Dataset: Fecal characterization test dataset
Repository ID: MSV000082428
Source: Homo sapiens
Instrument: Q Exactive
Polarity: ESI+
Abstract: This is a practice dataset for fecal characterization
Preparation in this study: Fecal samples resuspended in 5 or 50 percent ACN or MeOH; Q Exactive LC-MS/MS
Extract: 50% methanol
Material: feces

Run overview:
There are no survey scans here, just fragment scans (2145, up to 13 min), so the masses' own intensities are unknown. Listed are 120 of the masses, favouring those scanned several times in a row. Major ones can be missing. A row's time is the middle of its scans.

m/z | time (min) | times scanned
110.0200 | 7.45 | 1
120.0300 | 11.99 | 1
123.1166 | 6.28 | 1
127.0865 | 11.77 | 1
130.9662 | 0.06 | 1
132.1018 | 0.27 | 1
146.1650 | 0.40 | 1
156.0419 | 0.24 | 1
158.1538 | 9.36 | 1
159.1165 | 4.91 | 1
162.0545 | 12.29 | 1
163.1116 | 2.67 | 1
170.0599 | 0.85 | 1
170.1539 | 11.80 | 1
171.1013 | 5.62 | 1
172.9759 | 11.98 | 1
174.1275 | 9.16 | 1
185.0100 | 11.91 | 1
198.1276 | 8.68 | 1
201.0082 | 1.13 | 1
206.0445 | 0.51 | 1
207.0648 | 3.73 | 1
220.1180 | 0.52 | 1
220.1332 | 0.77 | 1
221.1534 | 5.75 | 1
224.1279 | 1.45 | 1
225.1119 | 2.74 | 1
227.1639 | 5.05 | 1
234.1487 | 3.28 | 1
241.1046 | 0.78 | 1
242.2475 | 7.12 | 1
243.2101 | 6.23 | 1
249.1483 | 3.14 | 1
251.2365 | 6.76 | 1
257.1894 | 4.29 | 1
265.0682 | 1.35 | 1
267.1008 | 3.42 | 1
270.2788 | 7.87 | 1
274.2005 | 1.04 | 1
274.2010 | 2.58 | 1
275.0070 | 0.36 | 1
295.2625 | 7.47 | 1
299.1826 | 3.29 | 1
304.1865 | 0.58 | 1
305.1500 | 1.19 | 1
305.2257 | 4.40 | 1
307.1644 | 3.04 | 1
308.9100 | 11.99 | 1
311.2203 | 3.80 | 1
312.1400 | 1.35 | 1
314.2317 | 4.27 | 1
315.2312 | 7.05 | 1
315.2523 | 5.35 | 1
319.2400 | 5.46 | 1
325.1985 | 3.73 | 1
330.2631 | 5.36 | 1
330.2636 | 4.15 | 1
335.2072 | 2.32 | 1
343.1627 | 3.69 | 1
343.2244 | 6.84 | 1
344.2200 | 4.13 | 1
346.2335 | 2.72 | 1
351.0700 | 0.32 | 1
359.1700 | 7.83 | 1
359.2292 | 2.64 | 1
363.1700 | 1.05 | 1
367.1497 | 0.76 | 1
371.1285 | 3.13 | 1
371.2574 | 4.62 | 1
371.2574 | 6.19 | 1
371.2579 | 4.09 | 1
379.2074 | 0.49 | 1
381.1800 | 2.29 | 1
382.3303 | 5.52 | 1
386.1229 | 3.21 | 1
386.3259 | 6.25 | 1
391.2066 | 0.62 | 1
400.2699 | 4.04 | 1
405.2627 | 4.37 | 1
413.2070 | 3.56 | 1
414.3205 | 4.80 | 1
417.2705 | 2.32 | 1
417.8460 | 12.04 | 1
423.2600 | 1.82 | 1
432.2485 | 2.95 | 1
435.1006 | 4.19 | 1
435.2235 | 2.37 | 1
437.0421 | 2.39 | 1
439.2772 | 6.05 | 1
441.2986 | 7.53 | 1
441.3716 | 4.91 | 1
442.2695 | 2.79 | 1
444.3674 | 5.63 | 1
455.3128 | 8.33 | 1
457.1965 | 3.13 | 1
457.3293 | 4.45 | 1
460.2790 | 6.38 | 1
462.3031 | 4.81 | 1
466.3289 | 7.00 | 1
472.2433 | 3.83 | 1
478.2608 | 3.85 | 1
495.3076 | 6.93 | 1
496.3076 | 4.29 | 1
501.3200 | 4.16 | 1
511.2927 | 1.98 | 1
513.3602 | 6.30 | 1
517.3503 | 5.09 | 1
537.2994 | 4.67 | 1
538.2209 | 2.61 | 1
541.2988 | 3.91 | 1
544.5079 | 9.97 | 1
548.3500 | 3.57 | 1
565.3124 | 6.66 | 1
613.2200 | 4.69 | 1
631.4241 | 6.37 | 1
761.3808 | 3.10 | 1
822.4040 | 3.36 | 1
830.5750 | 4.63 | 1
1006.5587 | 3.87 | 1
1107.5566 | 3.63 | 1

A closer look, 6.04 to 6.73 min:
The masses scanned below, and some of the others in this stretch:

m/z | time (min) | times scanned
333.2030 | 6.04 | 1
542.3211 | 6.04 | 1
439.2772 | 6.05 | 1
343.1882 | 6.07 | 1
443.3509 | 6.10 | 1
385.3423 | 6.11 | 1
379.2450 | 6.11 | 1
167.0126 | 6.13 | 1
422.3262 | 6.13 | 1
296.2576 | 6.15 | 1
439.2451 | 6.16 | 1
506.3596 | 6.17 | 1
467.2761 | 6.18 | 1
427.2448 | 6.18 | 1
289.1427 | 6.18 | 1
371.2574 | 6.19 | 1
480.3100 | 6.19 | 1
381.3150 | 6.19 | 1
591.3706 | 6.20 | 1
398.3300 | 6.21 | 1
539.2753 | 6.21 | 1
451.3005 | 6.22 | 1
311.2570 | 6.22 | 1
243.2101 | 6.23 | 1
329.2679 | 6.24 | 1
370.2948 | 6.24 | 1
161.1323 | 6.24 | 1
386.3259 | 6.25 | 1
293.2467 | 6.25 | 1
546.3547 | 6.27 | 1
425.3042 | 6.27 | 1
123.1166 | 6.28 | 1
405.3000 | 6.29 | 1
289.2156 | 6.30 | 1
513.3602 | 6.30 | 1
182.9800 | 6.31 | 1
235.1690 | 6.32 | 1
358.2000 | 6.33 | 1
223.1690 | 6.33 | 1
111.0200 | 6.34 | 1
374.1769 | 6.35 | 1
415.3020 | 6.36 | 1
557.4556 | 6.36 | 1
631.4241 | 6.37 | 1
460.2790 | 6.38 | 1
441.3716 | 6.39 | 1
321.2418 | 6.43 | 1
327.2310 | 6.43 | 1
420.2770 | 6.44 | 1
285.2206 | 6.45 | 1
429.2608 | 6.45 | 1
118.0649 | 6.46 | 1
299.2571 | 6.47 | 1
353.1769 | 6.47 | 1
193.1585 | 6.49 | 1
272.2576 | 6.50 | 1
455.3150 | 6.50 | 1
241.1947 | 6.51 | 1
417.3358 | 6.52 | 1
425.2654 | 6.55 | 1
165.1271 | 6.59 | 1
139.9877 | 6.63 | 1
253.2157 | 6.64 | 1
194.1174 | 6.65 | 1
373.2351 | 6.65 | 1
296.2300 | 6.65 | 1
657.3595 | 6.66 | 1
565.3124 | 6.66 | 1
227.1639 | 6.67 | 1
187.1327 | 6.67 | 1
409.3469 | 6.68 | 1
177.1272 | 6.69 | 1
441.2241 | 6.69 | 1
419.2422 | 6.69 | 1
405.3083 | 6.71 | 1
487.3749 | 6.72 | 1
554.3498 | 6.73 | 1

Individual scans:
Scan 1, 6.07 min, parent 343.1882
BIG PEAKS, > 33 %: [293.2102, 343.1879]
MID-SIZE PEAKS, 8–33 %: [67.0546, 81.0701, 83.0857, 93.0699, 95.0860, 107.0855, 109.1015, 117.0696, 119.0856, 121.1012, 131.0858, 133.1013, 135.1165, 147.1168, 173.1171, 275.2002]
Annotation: By mass alone: 173.1171 C9H17O3+, 147.1168 C11H15+, 135.1165 C10H15+, 133.1013 C10H13+, 131.0858 C10H11+, 121.1012 C9H13+, 119.0856 C9H11+, 117.0696 C9H9+, 109.1015 C8H13+, 107.0855 C8H11+, 95.0860 C7H11+, 93.0699 C7H9+, 83.0857 C6H11+, 81.0701 C6H9+, 67.0546 C5H7+. No formula scored well. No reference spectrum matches.

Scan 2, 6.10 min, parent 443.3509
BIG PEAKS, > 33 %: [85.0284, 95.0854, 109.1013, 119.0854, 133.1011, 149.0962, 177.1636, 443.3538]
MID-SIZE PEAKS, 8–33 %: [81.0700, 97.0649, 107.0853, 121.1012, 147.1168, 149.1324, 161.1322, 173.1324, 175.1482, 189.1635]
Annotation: Ion formula C29H47O3+; adduct and structure open. Estimated probability 1.00.
Peaks:
  443.3538 = precursor
  189.1635 = C14H21+
  177.1636 = C13H21+
  175.1482 = C13H19+
  173.1324 = C13H17+
  161.1322 = C12H17+
  149.1324 = C11H17+
  149.0962 = C10H13O+
  147.1168 = C11H15+
  133.1011 = C10H13+
  121.1012 = C9H13+
  119.0854 = C9H11+
  109.1013 = C8H13+
  107.0853 = C8H11+
  97.0649 = C6H9O+
  95.0854 = C7H11+
  85.0284 = C4H5O2+
  81.0700 = C6H9+

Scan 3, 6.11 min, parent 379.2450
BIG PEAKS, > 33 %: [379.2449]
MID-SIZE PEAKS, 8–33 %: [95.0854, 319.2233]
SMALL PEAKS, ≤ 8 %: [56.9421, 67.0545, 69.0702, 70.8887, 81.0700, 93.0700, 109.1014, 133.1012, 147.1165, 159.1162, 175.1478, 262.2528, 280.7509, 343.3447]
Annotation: C20H36NaO5+; most likely C20H36O5 as [M+Na]+. No structure assigned. Estimated probability 0.92.
Structure candidates for C20H36O5 [M+Na]+, most likely first:
  13-acetyloxy-12-hydroxyoctadec-9-enoic acid, CCCCCC(OC(C)=O)C(O)CC=CCCCCCCCC(=O)O: 0.11
  PGF1alpha (LMFA03010137), CCCCCC(O)C=CC1C(O)CC(O)C1CCCCCCC(=O)O: 0.06
  something else: 0.83
Peaks:
  379.2449 = precursor
  319.2233 = C18H32NaO3+ (C2H4O2 lost)
  175.1478 = C13H19+
  159.1162 = C12H15+
  147.1165 = C11H15+
  133.1012 = C10H13+
  109.1014 = C8H13+
  95.0854 = C7H11+
  93.0700 = C7H9+
  81.0700 = C6H9+
  69.0702 = C5H9+
  67.0545 = C5H7+

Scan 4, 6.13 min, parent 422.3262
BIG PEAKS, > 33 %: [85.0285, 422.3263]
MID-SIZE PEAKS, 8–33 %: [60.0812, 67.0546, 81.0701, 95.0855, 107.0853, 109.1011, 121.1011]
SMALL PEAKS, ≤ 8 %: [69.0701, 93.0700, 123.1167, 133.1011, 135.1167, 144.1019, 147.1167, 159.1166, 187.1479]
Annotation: Ion formula C25H44NO4+; adduct and structure open. Estimated probability 1.00. Class: Fatty Acyls.
Peaks:
  422.3263 = precursor
  187.1479 = C14H19+
  159.1166 = C12H15+
  147.1167 = C11H15+
  144.1019 = C7H14NO2+
  135.1167 = C10H15+
  133.1011 = C10H13+
  123.1167 = C9H15+
  121.1011 = C9H13+
  109.1011 = C8H13+
  107.0853 = C8H11+
  95.0855 = C7H11+
  93.0700 = C7H9+
  85.0285 = C4H5O2+
  81.0701 = C6H9+
  69.0701 = C5H9+
  67.0546 = C5H7+
  60.0812 = C3H10N+

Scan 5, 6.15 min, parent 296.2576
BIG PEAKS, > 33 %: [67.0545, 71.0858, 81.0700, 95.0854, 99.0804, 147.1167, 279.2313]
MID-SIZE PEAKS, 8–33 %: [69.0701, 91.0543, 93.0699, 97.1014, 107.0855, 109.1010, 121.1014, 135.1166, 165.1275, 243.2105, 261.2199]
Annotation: Ion formula C18H34NO2+; adduct and structure open. Estimated probability 0.99.
Peaks:
  279.2313 = C18H31O2+ (NH3 lost)
  243.2105 = C18H27+ (2 H2O + NH3 lost)
  165.1275 = C11H17O+
  147.1167 = C11H15+
  135.1166 = C10H15+
  121.1014 = C9H13+
  109.1010 = C8H13+
  107.0855 = C8H11+
  99.0804 = C6H11O+
  97.1014 = C7H13+
  95.0854 = C7H11+
  93.0699 = C7H9+
  91.0543 = C7H7+
  81.0700 = C6H9+
  71.0858 = C5H11+
  69.0701 = C5H9+
  67.0545 = C5H7+

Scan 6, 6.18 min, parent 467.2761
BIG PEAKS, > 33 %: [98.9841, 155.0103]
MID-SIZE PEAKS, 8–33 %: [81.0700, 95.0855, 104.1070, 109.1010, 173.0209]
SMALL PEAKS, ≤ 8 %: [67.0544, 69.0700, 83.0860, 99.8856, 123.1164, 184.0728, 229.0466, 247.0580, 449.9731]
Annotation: Ion formula C22H44O8P+; adduct and structure open. Estimated probability 0.99. Class: Glycerophospholipids.
Peaks:
  229.0466 = C6H14O7P+
  173.0209 = C3H10O6P+
  155.0103 = C3H8O5P+
  109.1010 = C8H13+
  98.9841 = H4O4P+
  95.0855 = C7H11+
  81.0700 = C6H9+
  67.0544 = C5H7+

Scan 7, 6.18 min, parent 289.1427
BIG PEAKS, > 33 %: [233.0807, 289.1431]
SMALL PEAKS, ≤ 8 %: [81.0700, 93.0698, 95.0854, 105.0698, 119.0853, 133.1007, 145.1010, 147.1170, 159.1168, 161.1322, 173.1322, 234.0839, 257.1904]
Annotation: C17H21O4+; most likely C17H20O4 as [M+H]+. No structure assigned. Estimated probability 0.96.
Peaks:
  289.1431 = precursor
  233.0807 = C13H13O4+ (C4H8 lost)
  159.1168 = C12H15+
  147.1170 = C11H15+
  145.1010 = C11H13+
  133.1007 = C10H13+
  119.0853 = C9H11+
  105.0698 = C8H9+

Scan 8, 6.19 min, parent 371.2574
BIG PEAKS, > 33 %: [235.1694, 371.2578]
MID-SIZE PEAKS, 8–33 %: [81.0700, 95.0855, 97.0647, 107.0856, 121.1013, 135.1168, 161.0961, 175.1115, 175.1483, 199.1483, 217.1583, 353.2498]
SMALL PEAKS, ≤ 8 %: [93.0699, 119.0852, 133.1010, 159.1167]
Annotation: C24H34O3, [M+H]+: C12(C)CCC(=O)CC1=CC=C1C2CCC2(C)C1CCC2C(C)CCC(=O)O or an isomer (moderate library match).
Peaks:
  371.2578 = precursor
  235.1694 = C15H23O2+
  217.1583 = C15H21O+
  199.1483 = C15H19+
  175.1483 = C13H19+
  175.1115 = C12H15O+
  161.0961 = C11H13O+
  159.1167 = C12H15+
  135.1168 = C10H15+
  133.1010 = C10H13+
  121.1013 = C9H13+
  119.0852 = C9H11+
  107.0856 = C8H11+
  97.0647 = C6H9O+
  95.0855 = C7H11+

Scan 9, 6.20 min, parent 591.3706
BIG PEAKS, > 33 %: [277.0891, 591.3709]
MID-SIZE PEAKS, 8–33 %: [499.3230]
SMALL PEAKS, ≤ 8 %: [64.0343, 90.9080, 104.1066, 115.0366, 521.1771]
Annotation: Tentative formulas, best first: C28H56NaO11+ 0.48. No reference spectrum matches.

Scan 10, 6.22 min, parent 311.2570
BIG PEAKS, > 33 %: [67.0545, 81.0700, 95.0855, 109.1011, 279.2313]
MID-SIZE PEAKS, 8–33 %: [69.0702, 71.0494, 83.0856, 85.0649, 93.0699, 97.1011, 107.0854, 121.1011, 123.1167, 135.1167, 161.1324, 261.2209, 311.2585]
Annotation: Ion formula C19H35O3+; adduct and structure open. Estimated probability 1.00.
Peaks:
  311.2585 = precursor
  279.2313 = C18H31O2+ (CH4O lost)
  261.2209 = C18H29O+
  161.1324 = C12H17+
  135.1167 = C10H15+
  123.1167 = C9H15+
  121.1011 = C9H13+
  109.1011 = C8H13+
  107.0854 = C8H11+
  97.1011 = C7H13+
  95.0855 = C7H11+
  93.0699 = C7H9+
  85.0649 = C5H9O+
  83.0856 = C6H11+
  81.0700 = C6H9+
  71.0494 = C4H7O+
  69.0702 = C5H9+
  67.0545 = C5H7+

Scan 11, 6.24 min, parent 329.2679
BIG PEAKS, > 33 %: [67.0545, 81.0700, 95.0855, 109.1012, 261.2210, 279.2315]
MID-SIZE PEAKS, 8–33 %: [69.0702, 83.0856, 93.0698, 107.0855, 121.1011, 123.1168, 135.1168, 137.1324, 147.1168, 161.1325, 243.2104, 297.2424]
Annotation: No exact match. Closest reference: 8-hydroxy-8-(3-octyloxiran-2-yl)octanoic acid, CCCCCCCCC1OC1C(O)CCCCCCC(=O)O ([M+H]+ 315.2530), shifted by +14.0157 (+CH2). So [M+H]+ of C19H36O4. Probably one more CH2 (methylated form or homolog); the site is not known. The link is tentative.
Peaks:
  279.2315 = C18H31O2+
  261.2210 = C18H29O+
  243.2104 = C18H27+
  161.1325 = C12H17+
  147.1168 = C11H15+
  137.1324 = C10H17+
  135.1168 = C10H15+
  123.1168 = C9H15+
  121.1011 = C9H13+
  109.1012 = C8H13+
  107.0855 = C8H11+
  95.0855 = C7H11+
  93.0698 = C7H9+
  83.0856 = C6H11+
  81.0700 = C6H9+

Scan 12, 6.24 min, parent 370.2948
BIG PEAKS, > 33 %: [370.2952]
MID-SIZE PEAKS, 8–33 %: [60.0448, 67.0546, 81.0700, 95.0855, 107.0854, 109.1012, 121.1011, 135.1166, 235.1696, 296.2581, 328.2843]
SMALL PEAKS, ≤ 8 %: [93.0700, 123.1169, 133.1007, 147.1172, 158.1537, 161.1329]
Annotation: Best ion formula, uncertain: C21H40NO4+. Estimated probability 0.57.
Peaks:
  370.2952 = precursor
  328.2843 = C19H38NO3+ (C2H2O lost)
  296.2581 = C18H34NO2+ (C3H6O2 lost)
  161.1329 = C12H17+
  158.1537 = C9H20NO+
  147.1172 = C11H15+
  135.1166 = C10H15+
  133.1007 = C10H13+
  123.1169 = C9H15+
  121.1011 = C9H13+
  109.1012 = C8H13+
  107.0854 = C8H11+
  95.0855 = C7H11+
  93.0700 = C7H9+
  81.0700 = C6H9+
  67.0546 = C5H7+
  60.0448 = C2H6NO+

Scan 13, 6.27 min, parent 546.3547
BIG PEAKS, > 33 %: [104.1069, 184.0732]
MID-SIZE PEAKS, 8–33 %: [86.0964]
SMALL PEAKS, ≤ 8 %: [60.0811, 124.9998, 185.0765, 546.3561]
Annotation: lysophosphatidylcholine; LPC 20:3; C28H52NO7P; [M+H]+. The chain is known only by its carbons and double bonds.
Peaks:
  546.3561 = precursor
  184.0732 = C5H15NO4P+
  124.9998 = C2H6O4P+
  104.1069 = C5H14NO+
  86.0964 = C5H12N+
  60.0811 = C3H10N+

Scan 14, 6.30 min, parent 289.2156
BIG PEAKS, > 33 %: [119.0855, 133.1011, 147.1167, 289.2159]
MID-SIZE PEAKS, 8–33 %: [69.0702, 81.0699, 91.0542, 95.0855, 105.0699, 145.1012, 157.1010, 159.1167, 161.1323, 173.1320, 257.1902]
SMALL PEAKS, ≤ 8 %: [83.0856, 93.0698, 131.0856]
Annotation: Ion formula C19H29O2+; adduct and structure open. Estimated probability 1.00.
Peaks:
  289.2159 = precursor
  257.1902 = C18H25O+ (CH4O lost)
  173.1320 = C13H17+
  161.1323 = C12H17+
  159.1167 = C12H15+
  157.1010 = C12H13+
  147.1167 = C11H15+
  145.1012 = C11H13+
  133.1011 = C10H13+
  131.0856 = C10H11+
  119.0855 = C9H11+
  105.0699 = C8H9+
  95.0855 = C7H11+
  93.0698 = C7H9+
  91.0542 = C7H7+
  83.0856 = C6H11+
  81.0699 = C6H9+
  69.0702 = C5H9+

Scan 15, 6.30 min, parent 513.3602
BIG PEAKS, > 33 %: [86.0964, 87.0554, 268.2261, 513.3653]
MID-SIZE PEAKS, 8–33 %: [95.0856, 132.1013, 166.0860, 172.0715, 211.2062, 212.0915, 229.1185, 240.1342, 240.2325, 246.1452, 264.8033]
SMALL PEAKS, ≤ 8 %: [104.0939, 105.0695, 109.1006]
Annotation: By mass alone: 172.0715 C6H10N3O3+, 109.1006 C8H13+, 105.0695 C8H9+, 95.0856 C7H11+, 87.0554 C3H7N2O+, 86.0964 C5H12N+. Possible markers: 86.0964 (leucine or isoleucine immonium). No formula scored well. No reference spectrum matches.

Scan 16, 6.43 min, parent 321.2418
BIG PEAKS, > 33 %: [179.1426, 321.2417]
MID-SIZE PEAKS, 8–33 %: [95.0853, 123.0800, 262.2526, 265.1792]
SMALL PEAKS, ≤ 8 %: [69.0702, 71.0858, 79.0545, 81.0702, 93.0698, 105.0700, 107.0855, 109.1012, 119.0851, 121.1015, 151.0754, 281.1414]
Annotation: C20H33O3+; most likely C20H32O3 as [M+H]+. No structure assigned. Estimated probability 0.72.
Peaks:
  321.2417 = precursor
  265.1792 = C16H25O3+ (C4H8 lost)
  179.1426 = C12H19O+
  151.0754 = C9H11O2+
  123.0800 = C8H11O+
  121.1015 = C9H13+
  119.0851 = C9H11+
  109.1012 = C8H13+
  107.0855 = C8H11+
  105.0700 = C8H9+
  95.0853 = C7H11+
  93.0698 = C7H9+
  81.0702 = C6H9+
  79.0545 = C6H7+
  71.0858 = C5H11+
  69.0702 = C5H9+

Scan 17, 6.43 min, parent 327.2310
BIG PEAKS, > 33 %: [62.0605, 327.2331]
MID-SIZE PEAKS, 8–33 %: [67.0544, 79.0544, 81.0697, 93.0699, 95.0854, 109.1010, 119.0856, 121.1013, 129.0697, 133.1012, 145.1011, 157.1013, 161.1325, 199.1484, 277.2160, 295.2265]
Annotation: Ion formula C22H31O2+; adduct and structure open. Estimated probability 0.97.
Peaks:
  327.2331 = precursor
  277.2160 = C18H29O2+ (C4H2 lost)
  199.1484 = C15H19+
  161.1325 = C12H17+
  157.1013 = C12H13+
  145.1011 = C11H13+
  133.1012 = C10H13+
  129.0697 = C10H9+
  121.1013 = C9H13+
  119.0856 = C9H11+
  109.1010 = C8H13+
  95.0854 = C7H11+
  93.0699 = C7H9+
  81.0697 = C6H9+
  79.0544 = C6H7+
  67.0544 = C5H7+

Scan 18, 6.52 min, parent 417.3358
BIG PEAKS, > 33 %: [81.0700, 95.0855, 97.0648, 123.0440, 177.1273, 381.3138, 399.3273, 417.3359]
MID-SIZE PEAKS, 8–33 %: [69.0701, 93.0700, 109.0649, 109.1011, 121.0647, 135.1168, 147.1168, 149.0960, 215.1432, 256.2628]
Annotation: C27H45O3+; most likely C27H44O3 as [M+H]+. No structure assigned. Estimated probability 0.80.
Structure candidates for C27H44O3 [M+H]+, most likely first:
  7alpha,26-dihydroxycholest-4-en-3-one, CC(CO)CCCC(C)C1CCC2C3C(O)CC4=CC(=O)CCC4(C)C3CCC12C: 0.25
  7alpha,25-dihydroxy-4-cholesten-3-one, CC(CCCC(C)(C)O)C1CCC2C3C(O)CC4=CC(=O)CCC4(C)C3CCC12C: 0.05
  CC12CCC(=O)C=C1CC(CCCCCCCO)C1C2CCC2(C)C1CCC2(C)O: 0.04
  7alpha,24-dihydroxycholest-4-en-3-one, CC(C)C(O)CCC(C)C1CCC2C3C(O)CC4=CC(=O)CCC4(C)C3CCC12C: 0.03
  something else: 0.63
Peaks:
  417.3359 = precursor
  381.3138 = C27H41O+ (2 H2O lost)
  215.1432 = C15H19O+
  177.1273 = C12H17O+
  149.0960 = C10H13O+
  147.1168 = C11H15+
  135.1168 = C10H15+
  123.0440 = C7H7O2+
  121.0647 = C8H9O+
  109.1011 = C8H13+
  109.0649 = C7H9O+
  97.0648 = C6H9O+
  95.0855 = C7H11+
  93.0700 = C7H9+
  81.0700 = C6H9+
  69.0701 = C5H9+

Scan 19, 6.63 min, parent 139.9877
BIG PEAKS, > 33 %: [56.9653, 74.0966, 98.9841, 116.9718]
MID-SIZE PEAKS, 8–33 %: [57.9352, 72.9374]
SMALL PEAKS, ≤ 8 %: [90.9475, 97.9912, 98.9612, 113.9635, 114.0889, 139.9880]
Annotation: Likely inorganic or metal-containing ion. This scan alone may not settle the call. Estimated probability 0.78.

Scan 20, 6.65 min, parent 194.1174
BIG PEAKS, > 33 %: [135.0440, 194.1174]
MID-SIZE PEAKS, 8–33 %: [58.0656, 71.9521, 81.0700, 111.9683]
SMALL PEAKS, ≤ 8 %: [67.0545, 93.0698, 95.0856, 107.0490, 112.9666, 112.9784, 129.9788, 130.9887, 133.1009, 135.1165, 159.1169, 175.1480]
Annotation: C11H16NO2+; most likely C11H16NO2 as [M]+. No structure assigned. Estimated probability 0.71.
Structure candidates for C11H16NO2 [M]+, most likely first:
  (4-carboxyphenyl)methyl-trimethylazanium, C[N+](C)(C)Cc1ccc(C(=O)O)cc1: 0.44
  something else: 0.56
Peaks:
  194.1174 = precursor
  135.1165 = C10H15+ (CHNO2 lost)
  135.0440 = C8H7O2+ (C3H9N lost)
  133.1009 = C10H13+ (CH3NO2 lost)
  107.0490 = C7H7O+ (C4H9NO lost)
  95.0856 = C7H11+ (C4H5NO2 lost)
  93.0698 = C7H9+
  81.0700 = C6H9+
  67.0545 = C5H7+
  58.0656 = C3H8N+

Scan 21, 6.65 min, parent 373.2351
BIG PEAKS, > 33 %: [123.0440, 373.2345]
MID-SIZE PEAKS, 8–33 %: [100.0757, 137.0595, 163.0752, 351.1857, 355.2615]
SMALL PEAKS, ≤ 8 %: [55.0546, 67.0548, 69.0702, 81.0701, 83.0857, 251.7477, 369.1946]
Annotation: Best ion formula, uncertain: C21H34NaO4+. This scan alone may not settle the call. Estimated probability 0.71.
Peaks:
  373.2345 = precursor
  163.0752 = C10H11O2+
  137.0595 = C8H9O2+
  123.0440 = C7H7O2+
  83.0857 = C6H11+
  81.0701 = C6H9+
  69.0702 = C5H9+
  67.0548 = C5H7+
  55.0546 = C4H7+

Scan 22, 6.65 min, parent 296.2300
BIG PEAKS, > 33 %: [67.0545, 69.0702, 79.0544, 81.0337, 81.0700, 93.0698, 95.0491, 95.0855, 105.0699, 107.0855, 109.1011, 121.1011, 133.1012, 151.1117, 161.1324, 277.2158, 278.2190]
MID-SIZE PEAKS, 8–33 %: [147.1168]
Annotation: A weak lead: FA 18:3;O, C18H30O3, [M+H]+. The selected precursor is its M+1 isotope peak. Estimated probability 0.66.

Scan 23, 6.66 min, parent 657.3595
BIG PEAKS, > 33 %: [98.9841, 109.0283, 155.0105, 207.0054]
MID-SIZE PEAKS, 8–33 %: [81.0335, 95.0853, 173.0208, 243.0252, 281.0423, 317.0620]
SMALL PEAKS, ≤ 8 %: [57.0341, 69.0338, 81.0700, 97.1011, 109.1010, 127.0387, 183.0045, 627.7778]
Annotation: By mass alone: 127.0387 C6H7O3+, 109.1010 C8H13+, 109.0283 C6H5O2+, 97.1011 C7H13+, 95.0853 C7H11+, 81.0700 C6H9+, 81.0335 C5H5O+, 69.0338 C4H5O+, 57.0341 C3H5O+. Tentative formulas, best first: C30H58O13P+ 0.34; C35H54NaO10+ 0.12. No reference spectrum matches.

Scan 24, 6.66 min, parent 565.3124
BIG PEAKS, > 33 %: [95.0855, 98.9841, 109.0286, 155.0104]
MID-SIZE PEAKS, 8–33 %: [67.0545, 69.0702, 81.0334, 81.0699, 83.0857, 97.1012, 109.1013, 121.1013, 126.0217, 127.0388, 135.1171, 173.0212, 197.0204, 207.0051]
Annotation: Best ion formula, uncertain: C27H50O10P+. Estimated probability 0.74.
Peaks:
  207.0051 = C6H8O6P+
  197.0204 = C5H10O6P+
  173.0212 = C3H10O6P+
  155.0104 = C3H8O5P+
  135.1171 = C10H15+
  127.0388 = C6H7O3+
  121.1013 = C9H13+
  109.1013 = C8H13+
  109.0286 = C6H5O2+
  98.9841 = H4O4P+
  97.1012 = C7H13+
  95.0855 = C7H11+
  83.0857 = C6H11+
  81.0699 = C6H9+
  81.0334 = C5H5O+
  69.0702 = C5H9+
  67.0545 = C5H7+

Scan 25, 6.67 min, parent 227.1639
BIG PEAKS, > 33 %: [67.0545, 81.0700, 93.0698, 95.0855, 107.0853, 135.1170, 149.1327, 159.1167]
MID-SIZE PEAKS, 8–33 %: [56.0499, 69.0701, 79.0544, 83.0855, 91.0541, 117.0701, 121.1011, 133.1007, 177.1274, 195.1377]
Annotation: C13H23O3+; most likely C13H22O3 as [M+H]+. No structure assigned. Estimated probability 0.76. Class: Fatty Acyls.
Peaks:
  195.1377 = C12H19O2+ (CH4O lost)
  177.1274 = C12H17O+
  159.1167 = C12H15+
  149.1327 = C11H17+ (C2H6O3 lost)
  135.1170 = C10H15+ (C3H8O3 lost)
  133.1007 = C10H13+
  121.1011 = C9H13+
  117.0701 = C9H9+
  107.0853 = C8H11+
  95.0855 = C7H11+
  93.0698 = C7H9+
  91.0541 = C7H7+
  83.0855 = C6H11+
  81.0700 = C6H9+
  79.0544 = C6H7+
  69.0701 = C5H9+
  67.0545 = C5H7+

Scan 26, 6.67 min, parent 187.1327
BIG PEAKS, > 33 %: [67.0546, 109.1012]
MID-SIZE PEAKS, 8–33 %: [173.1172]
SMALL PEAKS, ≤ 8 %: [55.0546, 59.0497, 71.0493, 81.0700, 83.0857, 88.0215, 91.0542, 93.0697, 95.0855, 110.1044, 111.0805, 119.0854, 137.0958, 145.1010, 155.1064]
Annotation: C10H19O3+; most likely C10H18O3 as [M+H]+. No structure assigned. Estimated probability 0.99.
Structure candidates for C10H18O3 [M+H]+, most likely first:
  Methyl 9-oxononanoate, COC(=O)CCCCCCCC=O: 0.33
  something else: 0.67
Peaks:
  173.1172 = C9H17O3+ (CH2 lost)
  155.1064 = C9H15O2+ (CH4O lost)
  137.0958 = C9H13O+
  119.0854 = C9H11+
  109.1012 = C8H13+ (C2H6O3 lost)
  95.0855 = C7H11+ (C3H8O3 lost)
  83.0857 = C6H11+
  81.0700 = C6H9+
  67.0546 = C5H7+
  59.0497 = C3H7O+

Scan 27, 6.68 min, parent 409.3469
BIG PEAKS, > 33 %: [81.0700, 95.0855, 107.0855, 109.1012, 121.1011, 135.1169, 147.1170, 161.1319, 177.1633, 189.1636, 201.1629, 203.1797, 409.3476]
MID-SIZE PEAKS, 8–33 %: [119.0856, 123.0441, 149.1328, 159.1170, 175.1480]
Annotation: Ion formula C29H45O+; adduct and structure open. This scan alone may not settle the call. Estimated probability 0.94.
Peaks:
  409.3476 = precursor
  203.1797 = C15H23+
  201.1629 = C15H21+
  189.1636 = C14H21+
  177.1633 = C13H21+
  175.1480 = C13H19+
  161.1319 = C12H17+
  159.1170 = C12H15+
  149.1328 = C11H17+
  147.1170 = C11H15+
  135.1169 = C10H15+
  121.1011 = C9H13+
  119.0856 = C9H11+
  109.1012 = C8H13+
  107.0855 = C8H11+
  95.0855 = C7H11+
  81.0700 = C6H9+

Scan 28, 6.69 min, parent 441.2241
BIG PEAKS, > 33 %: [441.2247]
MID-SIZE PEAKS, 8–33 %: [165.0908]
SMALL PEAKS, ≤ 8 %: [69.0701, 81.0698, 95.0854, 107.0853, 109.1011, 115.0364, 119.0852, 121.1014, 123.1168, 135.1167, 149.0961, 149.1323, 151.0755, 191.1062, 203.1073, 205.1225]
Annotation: C24H34NaO6+; most likely C24H34O6 as [M+Na]+. No structure assigned. Estimated probability 0.71.
Peaks:
  441.2247 = precursor
  205.1225 = C13H17O2+
  203.1073 = C13H15O2+
  191.1062 = C12H15O2+
  165.0908 = C10H13O2+
  151.0755 = C9H11O2+
  149.1323 = C11H17+
  149.0961 = C10H13O+
  135.1167 = C10H15+
  123.1168 = C9H15+
  121.1014 = C9H13+
  119.0852 = C9H11+
  115.0364 = C3H8NaO3+
  109.1011 = C8H13+
  107.0853 = C8H11+
  95.0854 = C7H11+
  81.0698 = C6H9+
  69.0701 = C5H9+

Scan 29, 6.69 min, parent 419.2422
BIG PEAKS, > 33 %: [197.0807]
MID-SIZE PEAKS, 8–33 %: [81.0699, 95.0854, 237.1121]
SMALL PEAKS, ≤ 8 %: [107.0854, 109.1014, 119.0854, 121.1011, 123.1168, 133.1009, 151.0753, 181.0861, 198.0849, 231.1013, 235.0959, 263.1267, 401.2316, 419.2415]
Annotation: Appears at about the same time as scan 28, and the two masses fit one molecule, C24H34O6, as [M+Na]+ there and [M+H]+ here. The ion is then C24H35O6+.
Peaks:
  419.2415 = precursor
  401.2316 = C24H33O5+ (H2O lost)
  263.1267 = C15H19O4+
  237.1121 = C13H17O4+
  235.0959 = C13H15O4+
  231.1013 = C14H15O3+
  197.0807 = C10H13O4+
  181.0861 = C10H13O3+
  151.0753 = C9H11O2+
  133.1009 = C10H13+
  123.1168 = C9H15+
  121.1011 = C9H13+
  119.0854 = C9H11+
  109.1014 = C8H13+
  107.0854 = C8H11+
  95.0854 = C7H11+
  81.0699 = C6H9+

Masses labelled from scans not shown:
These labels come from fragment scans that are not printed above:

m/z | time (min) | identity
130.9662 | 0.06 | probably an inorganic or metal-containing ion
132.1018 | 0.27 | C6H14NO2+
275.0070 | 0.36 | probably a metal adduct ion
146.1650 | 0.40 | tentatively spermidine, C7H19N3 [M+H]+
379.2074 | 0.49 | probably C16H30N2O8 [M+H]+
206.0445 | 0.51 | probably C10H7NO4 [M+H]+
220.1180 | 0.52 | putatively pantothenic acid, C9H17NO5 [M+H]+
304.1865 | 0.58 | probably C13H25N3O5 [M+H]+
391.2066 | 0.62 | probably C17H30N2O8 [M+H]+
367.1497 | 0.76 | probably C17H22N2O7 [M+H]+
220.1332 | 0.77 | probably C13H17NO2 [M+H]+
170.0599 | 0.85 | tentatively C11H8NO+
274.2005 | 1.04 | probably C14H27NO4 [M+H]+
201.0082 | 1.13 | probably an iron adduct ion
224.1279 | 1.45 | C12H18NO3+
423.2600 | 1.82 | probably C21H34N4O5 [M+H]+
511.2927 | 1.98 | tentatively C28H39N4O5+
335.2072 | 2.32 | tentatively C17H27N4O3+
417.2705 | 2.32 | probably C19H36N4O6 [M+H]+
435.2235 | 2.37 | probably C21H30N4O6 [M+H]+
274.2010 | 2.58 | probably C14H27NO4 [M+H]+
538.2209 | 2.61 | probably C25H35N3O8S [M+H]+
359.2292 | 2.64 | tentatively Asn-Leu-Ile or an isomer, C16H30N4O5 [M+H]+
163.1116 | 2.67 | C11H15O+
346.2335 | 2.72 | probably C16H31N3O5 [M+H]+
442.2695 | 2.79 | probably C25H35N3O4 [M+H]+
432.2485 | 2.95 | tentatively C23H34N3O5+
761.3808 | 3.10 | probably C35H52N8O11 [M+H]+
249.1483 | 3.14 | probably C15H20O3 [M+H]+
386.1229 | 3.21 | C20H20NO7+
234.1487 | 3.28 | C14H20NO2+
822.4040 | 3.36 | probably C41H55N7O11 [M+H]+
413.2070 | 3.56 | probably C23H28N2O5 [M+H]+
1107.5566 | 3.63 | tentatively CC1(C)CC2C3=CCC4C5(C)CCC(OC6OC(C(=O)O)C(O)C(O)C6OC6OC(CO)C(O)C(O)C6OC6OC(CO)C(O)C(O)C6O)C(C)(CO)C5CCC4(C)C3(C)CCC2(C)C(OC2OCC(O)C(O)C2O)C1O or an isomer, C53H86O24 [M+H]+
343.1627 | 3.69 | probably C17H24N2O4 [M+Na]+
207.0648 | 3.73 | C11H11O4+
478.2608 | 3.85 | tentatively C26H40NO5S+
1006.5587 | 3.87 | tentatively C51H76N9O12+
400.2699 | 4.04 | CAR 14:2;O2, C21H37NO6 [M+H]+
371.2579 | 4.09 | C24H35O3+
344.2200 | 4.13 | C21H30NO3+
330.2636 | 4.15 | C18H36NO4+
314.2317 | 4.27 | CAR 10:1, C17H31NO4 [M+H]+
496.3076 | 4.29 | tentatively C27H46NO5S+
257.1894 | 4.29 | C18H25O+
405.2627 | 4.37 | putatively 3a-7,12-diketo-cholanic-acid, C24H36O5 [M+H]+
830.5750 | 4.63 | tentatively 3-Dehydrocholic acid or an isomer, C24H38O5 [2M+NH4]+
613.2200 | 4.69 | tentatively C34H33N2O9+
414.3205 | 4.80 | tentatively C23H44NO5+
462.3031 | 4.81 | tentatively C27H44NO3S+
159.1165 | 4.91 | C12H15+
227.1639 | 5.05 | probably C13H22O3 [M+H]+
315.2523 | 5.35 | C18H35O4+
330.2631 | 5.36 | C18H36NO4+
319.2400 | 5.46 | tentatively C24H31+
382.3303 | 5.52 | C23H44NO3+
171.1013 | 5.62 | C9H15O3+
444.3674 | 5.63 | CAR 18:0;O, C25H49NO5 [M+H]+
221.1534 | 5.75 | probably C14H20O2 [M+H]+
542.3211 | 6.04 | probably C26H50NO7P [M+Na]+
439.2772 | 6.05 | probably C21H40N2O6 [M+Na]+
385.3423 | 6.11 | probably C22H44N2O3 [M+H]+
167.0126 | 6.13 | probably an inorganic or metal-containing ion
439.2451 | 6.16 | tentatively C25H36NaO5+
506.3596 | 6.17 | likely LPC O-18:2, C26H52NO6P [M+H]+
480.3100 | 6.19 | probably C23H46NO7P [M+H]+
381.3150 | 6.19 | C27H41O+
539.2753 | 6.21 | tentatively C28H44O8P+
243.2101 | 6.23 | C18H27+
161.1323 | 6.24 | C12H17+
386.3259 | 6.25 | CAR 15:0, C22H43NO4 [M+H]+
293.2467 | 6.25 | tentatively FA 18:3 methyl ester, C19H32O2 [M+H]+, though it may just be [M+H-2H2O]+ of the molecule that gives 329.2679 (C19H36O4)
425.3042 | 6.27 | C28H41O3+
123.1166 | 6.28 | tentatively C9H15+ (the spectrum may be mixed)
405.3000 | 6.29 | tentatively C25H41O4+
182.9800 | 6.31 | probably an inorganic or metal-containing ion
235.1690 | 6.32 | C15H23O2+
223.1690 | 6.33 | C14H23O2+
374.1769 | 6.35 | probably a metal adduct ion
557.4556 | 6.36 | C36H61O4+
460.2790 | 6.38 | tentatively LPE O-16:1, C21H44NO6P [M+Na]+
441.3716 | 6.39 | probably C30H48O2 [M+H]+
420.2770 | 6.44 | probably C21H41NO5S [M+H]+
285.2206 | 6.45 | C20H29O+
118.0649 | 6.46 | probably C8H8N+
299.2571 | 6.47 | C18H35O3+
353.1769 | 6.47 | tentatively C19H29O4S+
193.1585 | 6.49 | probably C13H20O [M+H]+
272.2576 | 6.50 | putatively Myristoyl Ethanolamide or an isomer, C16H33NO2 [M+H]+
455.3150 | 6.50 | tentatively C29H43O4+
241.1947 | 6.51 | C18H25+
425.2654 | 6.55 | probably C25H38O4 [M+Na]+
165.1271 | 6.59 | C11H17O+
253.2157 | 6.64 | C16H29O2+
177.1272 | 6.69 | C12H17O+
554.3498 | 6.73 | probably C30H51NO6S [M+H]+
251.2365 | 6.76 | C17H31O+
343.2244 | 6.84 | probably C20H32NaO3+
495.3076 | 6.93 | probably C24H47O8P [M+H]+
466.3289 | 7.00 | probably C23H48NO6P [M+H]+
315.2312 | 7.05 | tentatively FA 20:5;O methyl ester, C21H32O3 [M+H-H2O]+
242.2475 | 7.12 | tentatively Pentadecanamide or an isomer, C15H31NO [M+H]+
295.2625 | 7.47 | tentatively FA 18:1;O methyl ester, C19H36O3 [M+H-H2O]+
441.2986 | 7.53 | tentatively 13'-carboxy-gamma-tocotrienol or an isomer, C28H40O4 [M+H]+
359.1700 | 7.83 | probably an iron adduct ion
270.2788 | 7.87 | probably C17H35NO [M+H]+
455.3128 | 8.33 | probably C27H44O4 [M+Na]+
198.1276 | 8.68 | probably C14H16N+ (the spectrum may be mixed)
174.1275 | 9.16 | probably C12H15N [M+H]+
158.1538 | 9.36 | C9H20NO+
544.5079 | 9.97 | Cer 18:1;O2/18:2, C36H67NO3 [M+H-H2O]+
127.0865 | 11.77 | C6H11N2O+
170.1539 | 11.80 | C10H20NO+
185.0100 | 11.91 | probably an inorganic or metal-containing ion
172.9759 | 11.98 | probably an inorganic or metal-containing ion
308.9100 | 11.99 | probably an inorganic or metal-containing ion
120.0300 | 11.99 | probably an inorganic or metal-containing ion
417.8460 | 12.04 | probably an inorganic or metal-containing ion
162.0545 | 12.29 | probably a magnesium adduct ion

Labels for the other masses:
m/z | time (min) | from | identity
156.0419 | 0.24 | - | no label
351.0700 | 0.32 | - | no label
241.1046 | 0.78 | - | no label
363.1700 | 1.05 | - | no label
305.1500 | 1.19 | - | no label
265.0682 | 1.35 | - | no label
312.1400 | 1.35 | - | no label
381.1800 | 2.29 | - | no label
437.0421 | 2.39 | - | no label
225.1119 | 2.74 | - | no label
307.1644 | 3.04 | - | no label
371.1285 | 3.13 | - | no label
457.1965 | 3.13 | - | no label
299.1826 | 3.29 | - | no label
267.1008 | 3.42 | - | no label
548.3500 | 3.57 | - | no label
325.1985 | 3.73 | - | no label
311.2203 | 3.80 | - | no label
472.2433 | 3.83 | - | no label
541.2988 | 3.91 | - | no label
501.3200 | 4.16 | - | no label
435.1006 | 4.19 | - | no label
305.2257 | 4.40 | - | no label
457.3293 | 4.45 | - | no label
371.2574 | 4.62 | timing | probably [M+H-2H2O]+ of the molecule that gives 830.5750 (tentatively 3-Dehydrocholic acid or an isomer)
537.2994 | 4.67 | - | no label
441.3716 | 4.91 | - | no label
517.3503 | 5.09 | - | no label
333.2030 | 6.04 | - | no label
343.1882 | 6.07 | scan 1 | no label
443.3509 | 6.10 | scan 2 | C29H47O3+
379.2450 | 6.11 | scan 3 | probably C20H36O5 [M+Na]+
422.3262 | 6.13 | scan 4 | C25H44NO4+
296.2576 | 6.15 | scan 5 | C18H34NO2+
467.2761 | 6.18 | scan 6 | C22H44O8P+
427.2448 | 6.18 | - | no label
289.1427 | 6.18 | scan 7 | probably C17H20O4 [M+H]+
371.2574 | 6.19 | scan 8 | tentatively CC(CCC(=O)O)C1CCC2C3=CC=C4CC(=O)CCC4(C)C3CCC21C or an isomer, C24H34O3 [M+H]+
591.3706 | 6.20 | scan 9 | no label
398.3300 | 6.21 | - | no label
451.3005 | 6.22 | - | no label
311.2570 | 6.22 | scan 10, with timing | probably [M+H-H2O]+ of the molecule that gives 329.2679 (C19H36O4)
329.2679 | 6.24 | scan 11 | probably C19H36O4 [M+H]+
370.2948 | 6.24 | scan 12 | tentatively C21H40NO4+
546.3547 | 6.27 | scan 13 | LPC 20:3, C28H52NO7P [M+H]+
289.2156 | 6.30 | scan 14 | C19H29O2+
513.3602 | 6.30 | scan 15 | no label
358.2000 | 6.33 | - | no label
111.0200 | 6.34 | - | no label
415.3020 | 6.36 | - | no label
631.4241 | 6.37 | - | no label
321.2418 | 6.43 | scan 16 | probably C20H32O3 [M+H]+
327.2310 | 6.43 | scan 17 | C22H31O2+
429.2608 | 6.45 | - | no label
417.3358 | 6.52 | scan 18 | probably C27H44O3 [M+H]+
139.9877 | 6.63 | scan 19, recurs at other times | probably an inorganic or metal-containing ion (perhaps background, or a peak's tail)
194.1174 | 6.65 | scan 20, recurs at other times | probably C11H16NO2 [M]+ (perhaps background, or a peak's tail)
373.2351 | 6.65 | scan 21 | tentatively C21H34NaO4+
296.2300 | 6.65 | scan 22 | perhaps an isotope peak of C18H31O3+
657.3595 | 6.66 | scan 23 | no label
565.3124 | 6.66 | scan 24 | tentatively C27H50O10P+
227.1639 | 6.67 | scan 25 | probably C13H22O3 [M+H]+
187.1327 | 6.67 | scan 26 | probably C10H18O3 [M+H]+
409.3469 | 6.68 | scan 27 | probably C29H45O+
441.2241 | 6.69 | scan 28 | probably C24H34O6 [M+Na]+
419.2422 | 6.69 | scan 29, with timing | probably [M+H]+ of the molecule that gives 441.2241 (C24H34O6)
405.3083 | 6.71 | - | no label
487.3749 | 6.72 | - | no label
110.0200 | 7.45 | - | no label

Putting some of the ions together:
- At 4.63 min, 2 masses probably come from one molecule, tentatively 3-Dehydrocholic acid or an isomer (C24H38O5): 830.5750 [2M+NH4]+ and 371.2574 [M+H-2H2O]+.
- At 6.24 min, 2 masses probably come from one molecule, C19H36O4: 329.2679 [M+H]+ and 311.2570 [M+H-H2O]+.
- At 6.69 min, 2 masses probably come from one molecule, C24H34O6: 441.2241 [M+Na]+ and 419.2422 [M+H]+.